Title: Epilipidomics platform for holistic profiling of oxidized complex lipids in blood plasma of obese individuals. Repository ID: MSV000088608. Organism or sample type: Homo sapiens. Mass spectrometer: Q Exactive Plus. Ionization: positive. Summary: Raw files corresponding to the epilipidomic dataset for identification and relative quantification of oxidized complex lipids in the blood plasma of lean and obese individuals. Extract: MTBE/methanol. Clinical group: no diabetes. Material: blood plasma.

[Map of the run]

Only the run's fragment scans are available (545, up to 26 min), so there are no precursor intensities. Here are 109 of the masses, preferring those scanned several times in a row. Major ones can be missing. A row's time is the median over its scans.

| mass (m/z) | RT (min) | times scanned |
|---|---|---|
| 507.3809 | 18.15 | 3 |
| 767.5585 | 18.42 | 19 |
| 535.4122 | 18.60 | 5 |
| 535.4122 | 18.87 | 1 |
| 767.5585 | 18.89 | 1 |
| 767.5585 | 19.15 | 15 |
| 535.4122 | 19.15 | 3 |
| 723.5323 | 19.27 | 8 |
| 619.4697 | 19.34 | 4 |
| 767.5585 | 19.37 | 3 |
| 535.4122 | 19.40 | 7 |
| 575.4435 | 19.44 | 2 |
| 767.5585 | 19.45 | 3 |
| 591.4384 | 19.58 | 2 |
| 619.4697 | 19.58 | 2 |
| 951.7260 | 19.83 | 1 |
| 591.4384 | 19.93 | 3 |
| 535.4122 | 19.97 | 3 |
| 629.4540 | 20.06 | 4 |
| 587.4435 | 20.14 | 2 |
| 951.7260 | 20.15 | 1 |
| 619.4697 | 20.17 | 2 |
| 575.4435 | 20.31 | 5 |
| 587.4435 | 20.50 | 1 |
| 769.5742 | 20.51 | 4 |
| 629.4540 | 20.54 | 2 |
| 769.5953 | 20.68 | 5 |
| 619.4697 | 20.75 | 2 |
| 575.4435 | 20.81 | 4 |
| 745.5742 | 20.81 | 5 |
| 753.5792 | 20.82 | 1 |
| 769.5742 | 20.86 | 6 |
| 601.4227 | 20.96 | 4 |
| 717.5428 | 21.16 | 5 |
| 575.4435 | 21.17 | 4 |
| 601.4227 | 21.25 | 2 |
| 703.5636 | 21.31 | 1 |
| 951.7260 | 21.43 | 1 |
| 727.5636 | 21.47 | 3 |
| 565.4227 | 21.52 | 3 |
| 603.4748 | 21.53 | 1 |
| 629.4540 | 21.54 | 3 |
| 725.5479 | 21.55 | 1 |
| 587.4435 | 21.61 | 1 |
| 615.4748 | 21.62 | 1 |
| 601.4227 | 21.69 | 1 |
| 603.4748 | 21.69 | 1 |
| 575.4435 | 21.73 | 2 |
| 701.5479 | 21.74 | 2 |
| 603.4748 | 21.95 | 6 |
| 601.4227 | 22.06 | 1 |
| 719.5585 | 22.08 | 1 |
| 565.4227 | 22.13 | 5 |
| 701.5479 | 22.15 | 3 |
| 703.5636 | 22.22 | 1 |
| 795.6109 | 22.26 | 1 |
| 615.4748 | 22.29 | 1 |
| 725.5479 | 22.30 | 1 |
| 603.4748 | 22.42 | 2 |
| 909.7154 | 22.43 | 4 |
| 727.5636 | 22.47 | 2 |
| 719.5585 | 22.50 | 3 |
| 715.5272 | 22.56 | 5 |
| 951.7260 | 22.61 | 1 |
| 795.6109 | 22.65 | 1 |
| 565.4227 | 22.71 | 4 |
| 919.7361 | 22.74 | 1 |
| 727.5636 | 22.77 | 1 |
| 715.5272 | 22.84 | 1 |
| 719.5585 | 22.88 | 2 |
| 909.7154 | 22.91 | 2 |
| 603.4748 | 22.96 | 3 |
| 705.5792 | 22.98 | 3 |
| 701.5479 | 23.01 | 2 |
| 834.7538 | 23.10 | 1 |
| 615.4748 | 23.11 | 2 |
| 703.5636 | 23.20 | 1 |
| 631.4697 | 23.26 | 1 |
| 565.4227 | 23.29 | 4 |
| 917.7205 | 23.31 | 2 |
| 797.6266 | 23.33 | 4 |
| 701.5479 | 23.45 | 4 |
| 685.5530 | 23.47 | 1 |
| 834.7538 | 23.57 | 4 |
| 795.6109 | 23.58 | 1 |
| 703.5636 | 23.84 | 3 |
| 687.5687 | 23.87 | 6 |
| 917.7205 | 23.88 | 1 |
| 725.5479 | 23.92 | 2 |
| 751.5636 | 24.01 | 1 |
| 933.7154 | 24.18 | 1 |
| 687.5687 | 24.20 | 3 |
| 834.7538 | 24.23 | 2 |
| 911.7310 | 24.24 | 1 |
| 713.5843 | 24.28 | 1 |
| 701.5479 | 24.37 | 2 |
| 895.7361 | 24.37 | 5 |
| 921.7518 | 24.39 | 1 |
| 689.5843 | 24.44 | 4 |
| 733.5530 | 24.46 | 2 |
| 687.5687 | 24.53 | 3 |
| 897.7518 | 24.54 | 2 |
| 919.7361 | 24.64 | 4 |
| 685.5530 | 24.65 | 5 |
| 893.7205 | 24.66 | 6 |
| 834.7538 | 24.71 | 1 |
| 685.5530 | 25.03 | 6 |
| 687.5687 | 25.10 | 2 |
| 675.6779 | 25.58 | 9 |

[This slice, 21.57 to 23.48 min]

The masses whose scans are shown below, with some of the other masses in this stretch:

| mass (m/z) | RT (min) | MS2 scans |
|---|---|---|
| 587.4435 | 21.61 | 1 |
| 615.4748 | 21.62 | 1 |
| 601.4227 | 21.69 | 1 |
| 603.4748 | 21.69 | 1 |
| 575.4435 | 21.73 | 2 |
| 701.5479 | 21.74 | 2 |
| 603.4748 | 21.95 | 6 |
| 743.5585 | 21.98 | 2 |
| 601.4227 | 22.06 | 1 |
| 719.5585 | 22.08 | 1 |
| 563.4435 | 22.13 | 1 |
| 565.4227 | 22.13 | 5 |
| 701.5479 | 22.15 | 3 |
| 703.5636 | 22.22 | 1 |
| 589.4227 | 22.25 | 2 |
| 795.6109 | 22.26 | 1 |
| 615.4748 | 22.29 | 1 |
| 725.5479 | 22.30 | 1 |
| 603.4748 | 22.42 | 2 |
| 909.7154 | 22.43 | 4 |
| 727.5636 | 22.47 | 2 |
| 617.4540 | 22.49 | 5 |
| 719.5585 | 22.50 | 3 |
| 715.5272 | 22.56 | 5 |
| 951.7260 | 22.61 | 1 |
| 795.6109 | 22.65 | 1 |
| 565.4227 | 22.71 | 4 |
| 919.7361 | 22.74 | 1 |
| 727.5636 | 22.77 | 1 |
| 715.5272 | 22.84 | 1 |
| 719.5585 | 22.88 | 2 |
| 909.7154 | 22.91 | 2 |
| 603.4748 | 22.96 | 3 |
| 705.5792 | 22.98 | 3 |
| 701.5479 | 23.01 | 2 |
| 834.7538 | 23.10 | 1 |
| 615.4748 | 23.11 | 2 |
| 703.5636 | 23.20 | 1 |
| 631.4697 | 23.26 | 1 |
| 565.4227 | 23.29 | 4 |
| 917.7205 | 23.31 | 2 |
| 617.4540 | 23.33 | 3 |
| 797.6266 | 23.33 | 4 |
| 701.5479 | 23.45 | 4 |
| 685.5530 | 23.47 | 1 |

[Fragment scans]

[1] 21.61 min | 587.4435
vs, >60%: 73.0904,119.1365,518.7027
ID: Ion formula probably C33H64O6P+. This scan alone may not settle the call.

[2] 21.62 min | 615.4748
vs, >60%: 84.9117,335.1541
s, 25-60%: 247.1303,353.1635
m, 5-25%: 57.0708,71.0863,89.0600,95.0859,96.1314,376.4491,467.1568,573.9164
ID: Small ions: 95.0859 C7H11+, 89.0600 C4H9O2+, 71.0863 C5H11+. Formula: undetermined. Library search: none.

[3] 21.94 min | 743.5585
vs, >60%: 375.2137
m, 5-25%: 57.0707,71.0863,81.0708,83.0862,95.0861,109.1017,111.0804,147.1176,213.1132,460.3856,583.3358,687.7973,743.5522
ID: Small ions: 147.1176 C11H15+, 109.1017 C8H13+, 95.0861 C7H11+, 83.0862 C6H11+. Formula: undetermined. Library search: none.

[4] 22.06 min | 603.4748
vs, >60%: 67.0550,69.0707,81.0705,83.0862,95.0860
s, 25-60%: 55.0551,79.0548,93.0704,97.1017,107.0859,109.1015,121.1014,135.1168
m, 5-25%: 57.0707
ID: Small ions: 121.1014 C9H13+, 109.1015 C8H13+, 107.0859 C8H11+, 97.1017 C7H13+, 95.0860 C7H11+, 93.0704 C7H9+, 83.0862 C6H11+, 81.0705 C6H9+, 79.0548 C6H7+. Formula: undetermined. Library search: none.

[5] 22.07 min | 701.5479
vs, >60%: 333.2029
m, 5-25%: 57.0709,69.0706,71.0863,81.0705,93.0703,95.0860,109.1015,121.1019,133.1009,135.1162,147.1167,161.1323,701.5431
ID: Ion formula probably C45H74NaO4+. Confidence 0.61.
Peak assignments: 57.0709: C4H9+ | 69.0706: C5H9+ | 71.0863: C5H11+ | 81.0705: C6H9+ | 93.0703: C7H9+ | 95.0860: C7H11+ | 109.1015: C8H13+ | 121.1019: C9H13+ | 133.1009: C10H13+ | 147.1167: C11H15+ | 161.1323: C12H17+ | 701.5431: precursor

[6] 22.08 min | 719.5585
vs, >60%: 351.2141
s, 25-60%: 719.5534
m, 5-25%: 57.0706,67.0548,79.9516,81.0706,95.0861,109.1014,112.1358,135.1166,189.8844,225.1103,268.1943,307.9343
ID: Ion formula probably C40H80O8P+. This scan alone may not settle the call.

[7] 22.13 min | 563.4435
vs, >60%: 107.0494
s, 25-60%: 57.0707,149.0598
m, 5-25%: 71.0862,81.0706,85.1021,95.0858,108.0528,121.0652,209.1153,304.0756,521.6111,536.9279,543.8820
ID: Small ions: 121.0652 C8H9O+, 107.0494 C7H7O+, 95.0858 C7H11+, 81.0706 C6H9+, 71.0862 C5H11+. Formula: undetermined. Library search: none.

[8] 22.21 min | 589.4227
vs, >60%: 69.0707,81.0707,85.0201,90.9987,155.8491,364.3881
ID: A weak lead: PA 29:0, C32H63O8P, [M+H-H2O]+. This scan alone may not settle the call. Confidence 0.68.
Peak assignments: 69.0707: C5H9+ | 81.0707: C6H9+

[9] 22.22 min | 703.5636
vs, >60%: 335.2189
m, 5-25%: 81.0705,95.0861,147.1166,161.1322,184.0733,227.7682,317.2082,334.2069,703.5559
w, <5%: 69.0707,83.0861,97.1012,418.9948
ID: Small ions: 95.0861 C7H11+, 81.0705 C6H9+. Formula: undetermined. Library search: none.

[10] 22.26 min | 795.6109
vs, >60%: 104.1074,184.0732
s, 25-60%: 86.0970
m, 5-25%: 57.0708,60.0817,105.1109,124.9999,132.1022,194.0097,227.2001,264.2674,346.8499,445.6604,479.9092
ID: Small ions: 132.1022 C6H14NO2+, 104.1074 C5H14NO+, 86.0970 C5H12N+. Formula: undetermined. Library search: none.

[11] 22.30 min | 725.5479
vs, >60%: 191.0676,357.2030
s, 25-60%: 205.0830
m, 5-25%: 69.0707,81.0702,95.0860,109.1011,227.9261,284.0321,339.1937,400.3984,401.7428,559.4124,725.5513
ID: Small ions: 95.0860 C7H11+, 81.0702 C6H9+. Formula: undetermined. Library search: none.

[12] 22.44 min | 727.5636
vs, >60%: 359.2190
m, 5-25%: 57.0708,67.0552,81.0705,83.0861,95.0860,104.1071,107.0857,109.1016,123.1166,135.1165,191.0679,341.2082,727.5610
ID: Ion formula probably C47H76NaO4+.

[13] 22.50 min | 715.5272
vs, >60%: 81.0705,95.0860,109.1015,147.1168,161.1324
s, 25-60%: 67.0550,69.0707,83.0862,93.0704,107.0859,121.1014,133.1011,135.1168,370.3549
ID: Small ions: 121.1014 C9H13+, 109.1015 C8H13+, 107.0859 C8H11+, 95.0860 C7H11+, 93.0704 C7H9+, 83.0862 C6H11+, 81.0705 C6H9+. Formula: undetermined. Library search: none.

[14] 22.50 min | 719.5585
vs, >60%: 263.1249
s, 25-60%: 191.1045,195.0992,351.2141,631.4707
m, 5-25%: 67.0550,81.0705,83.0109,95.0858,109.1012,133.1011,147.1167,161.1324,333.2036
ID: Ion formula probably C45H76NaO5+. Confidence 0.55.
Peak assignments: 67.0550: C5H7+ | 81.0705: C6H9+ | 83.0109: C2H4NaO2+ | 95.0858: C7H11+ | 109.1012: C8H13+ | 133.1011: C10H13+ | 147.1167: C11H15+ | 161.1324: C12H17+ | 191.1045: C10H16NaO2+ | 195.0992: C9H16NaO3+ | 631.4707: C40H64NaO4+ (C5H12O lost)

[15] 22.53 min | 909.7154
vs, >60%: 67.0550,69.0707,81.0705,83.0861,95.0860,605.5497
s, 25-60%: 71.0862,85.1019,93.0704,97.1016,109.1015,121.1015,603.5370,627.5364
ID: Ion formula probably C55H98NaO8+.
Peak assignments: 67.0550: C5H7+ | 69.0707: C5H9+ | 71.0862: C5H11+ | 81.0705: C6H9+ | 83.0861: C6H11+ | 85.1019: C6H13+ | 93.0704: C7H9+ | 95.0860: C7H11+ | 97.1016: C7H13+ | 109.1015: C8H13+ | 121.1015: C9H13+ | 603.5370: C39H71O4+ | 605.5497: C37H74NaO4+

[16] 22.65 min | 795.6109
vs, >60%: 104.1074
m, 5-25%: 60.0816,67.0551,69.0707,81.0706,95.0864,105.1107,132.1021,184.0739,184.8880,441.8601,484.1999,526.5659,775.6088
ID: Small ions: 132.1021 C6H14NO2+, 104.1074 C5H14NO+, 95.0864 C7H11+, 81.0706 C6H9+. Formula: undetermined. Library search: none.

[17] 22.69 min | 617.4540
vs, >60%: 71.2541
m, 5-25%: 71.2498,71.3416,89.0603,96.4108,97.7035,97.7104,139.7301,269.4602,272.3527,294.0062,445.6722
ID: Ion formula probably C34H66O7P+. This scan alone may not settle the call. Some main peaks are unassigned, so the spectrum may be mixed.

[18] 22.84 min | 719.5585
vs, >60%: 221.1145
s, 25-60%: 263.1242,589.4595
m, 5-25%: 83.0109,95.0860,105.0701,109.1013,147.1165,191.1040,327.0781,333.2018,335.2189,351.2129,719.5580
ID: Small ions: 109.1013 C8H13+, 105.0701 C8H9+, 95.0860 C7H11+. Formula: undetermined. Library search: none.

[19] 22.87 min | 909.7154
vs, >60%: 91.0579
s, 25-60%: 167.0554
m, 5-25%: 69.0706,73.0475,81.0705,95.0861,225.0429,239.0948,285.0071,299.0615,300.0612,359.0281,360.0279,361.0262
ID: Small ions: 95.0861 C7H11+, 81.0705 C6H9+, 69.0706 C5H9+. Formula: undetermined. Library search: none.

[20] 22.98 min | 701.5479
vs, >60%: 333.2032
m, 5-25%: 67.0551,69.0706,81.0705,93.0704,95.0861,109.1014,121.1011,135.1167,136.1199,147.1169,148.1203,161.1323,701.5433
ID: Ion formula probably C45H74NaO4+.

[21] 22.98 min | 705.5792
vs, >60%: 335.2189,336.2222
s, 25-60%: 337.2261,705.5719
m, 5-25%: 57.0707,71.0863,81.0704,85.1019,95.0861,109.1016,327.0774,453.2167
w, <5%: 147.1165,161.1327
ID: Small ions: 109.1016 C8H13+, 95.0861 C7H11+, 85.1019 C6H13+, 81.0704 C6H9+, 71.0863 C5H11+. Formula: undetermined. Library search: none.

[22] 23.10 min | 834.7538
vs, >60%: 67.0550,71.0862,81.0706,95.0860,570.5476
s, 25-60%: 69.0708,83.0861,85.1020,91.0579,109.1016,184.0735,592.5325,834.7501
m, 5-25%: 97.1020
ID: Small ions: 109.1016 C8H13+, 97.1020 C7H13+, 95.0860 C7H11+, 85.1020 C6H13+, 83.0861 C6H11+, 81.0706 C6H9+, 71.0862 C5H11+. Formula: undetermined. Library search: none.

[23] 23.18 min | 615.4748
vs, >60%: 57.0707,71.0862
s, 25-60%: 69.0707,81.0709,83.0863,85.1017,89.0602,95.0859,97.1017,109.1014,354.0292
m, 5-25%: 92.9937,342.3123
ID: Small ions: 109.1014 C8H13+, 97.1017 C7H13+, 95.0859 C7H11+, 89.0602 C4H9O2+, 85.1017 C6H13+, 83.0863 C6H11+, 71.0862 C5H11+. Formula: undetermined. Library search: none.

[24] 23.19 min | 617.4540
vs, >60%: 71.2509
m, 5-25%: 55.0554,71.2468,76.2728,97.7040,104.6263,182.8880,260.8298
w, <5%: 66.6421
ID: Ion formula probably C34H66O7P+. This scan alone may not settle the call. Some main peaks are unassigned, so the spectrum may be mixed.

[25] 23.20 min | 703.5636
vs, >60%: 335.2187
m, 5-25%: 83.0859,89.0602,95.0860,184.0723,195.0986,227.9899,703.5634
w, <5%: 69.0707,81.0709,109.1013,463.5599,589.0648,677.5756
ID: Small ions: 95.0860 C7H11+, 89.0602 C4H9O2+, 83.0859 C6H11+. Formula: undetermined. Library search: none.

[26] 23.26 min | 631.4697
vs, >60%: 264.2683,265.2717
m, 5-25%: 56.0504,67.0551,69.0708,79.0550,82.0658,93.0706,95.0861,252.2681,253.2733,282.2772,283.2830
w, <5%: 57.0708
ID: Small ions: 95.0861 C7H11+, 93.0706 C7H9+, 82.0658 C5H8N+, 79.0550 C6H7+. Formula: undetermined. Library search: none.

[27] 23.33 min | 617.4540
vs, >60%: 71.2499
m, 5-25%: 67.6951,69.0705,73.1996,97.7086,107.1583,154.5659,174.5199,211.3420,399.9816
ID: Ion formula probably C34H66O7P+. This scan alone may not settle the call. Some main peaks are unassigned, so the spectrum may be mixed.

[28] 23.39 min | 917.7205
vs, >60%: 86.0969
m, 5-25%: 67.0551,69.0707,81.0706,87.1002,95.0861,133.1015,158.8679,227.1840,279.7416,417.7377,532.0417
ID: Small ions: 133.1015 C10H13+, 95.0861 C7H11+, 86.0969 C5H12N+, 81.0706 C6H9+. Formula: undetermined. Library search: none.

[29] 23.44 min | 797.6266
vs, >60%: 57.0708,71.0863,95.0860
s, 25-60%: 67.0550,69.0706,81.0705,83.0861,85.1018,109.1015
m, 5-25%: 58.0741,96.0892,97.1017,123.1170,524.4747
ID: Small ions: 123.1170 C9H15+, 109.1015 C8H13+, 97.1017 C7H13+, 95.0860 C7H11+, 85.1018 C6H13+, 83.0861 C6H11+, 81.0705 C6H9+, 71.0863 C5H11+, 69.0706 C5H9+. Formula: undetermined. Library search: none.

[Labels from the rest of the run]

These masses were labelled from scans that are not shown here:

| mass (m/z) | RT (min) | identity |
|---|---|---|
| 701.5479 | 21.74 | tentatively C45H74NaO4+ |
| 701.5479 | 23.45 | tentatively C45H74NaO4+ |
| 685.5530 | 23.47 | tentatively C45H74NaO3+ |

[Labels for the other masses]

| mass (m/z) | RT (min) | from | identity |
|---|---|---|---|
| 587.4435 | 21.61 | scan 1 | tentatively C33H64O6P+ |
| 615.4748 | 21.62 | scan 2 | unknown |
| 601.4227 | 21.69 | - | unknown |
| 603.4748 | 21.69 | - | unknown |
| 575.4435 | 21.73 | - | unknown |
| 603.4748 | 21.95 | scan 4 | unknown |
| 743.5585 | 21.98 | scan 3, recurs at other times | unknown (perhaps background, or a peak's tail) |
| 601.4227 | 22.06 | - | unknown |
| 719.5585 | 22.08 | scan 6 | tentatively C40H80O8P+ |
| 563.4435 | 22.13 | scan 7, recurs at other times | unknown (perhaps background, or a peak's tail) |
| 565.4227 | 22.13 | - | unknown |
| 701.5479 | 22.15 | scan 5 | tentatively C45H74NaO4+ |
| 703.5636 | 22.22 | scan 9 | unknown |
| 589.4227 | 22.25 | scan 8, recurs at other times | tentatively PA 29:0, C32H63O8P [M+H-H2O]+ (perhaps background, or a peak's tail) |
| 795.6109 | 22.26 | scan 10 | unknown |
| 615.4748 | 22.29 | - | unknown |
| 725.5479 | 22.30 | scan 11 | unknown |
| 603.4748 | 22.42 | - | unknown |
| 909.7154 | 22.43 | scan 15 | tentatively C55H98NaO8+ |
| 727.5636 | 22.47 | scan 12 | tentatively C47H76NaO4+ |
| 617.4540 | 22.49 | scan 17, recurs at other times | tentatively C34H66O7P+ (the spectrum may be mixed) (perhaps background, or a peak's tail) |
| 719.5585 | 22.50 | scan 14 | tentatively C45H76NaO5+ |
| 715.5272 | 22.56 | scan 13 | unknown |
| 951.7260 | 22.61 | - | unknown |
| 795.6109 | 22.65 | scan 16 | unknown |
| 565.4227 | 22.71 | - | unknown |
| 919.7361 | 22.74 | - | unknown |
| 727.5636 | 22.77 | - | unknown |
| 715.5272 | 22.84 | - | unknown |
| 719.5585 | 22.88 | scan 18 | unknown |
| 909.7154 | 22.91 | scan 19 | unknown |
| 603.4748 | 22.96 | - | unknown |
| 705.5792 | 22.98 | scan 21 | unknown |
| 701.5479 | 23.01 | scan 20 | tentatively C45H74NaO4+ |
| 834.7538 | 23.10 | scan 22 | unknown |
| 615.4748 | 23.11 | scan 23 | unknown |
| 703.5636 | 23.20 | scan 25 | unknown |
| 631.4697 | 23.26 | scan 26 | unknown |
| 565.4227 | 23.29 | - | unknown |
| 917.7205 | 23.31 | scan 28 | unknown |
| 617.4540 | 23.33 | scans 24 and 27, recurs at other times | tentatively C34H66O7P+ (the spectrum may be mixed) (perhaps background, or a peak's tail) |
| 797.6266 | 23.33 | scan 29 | unknown |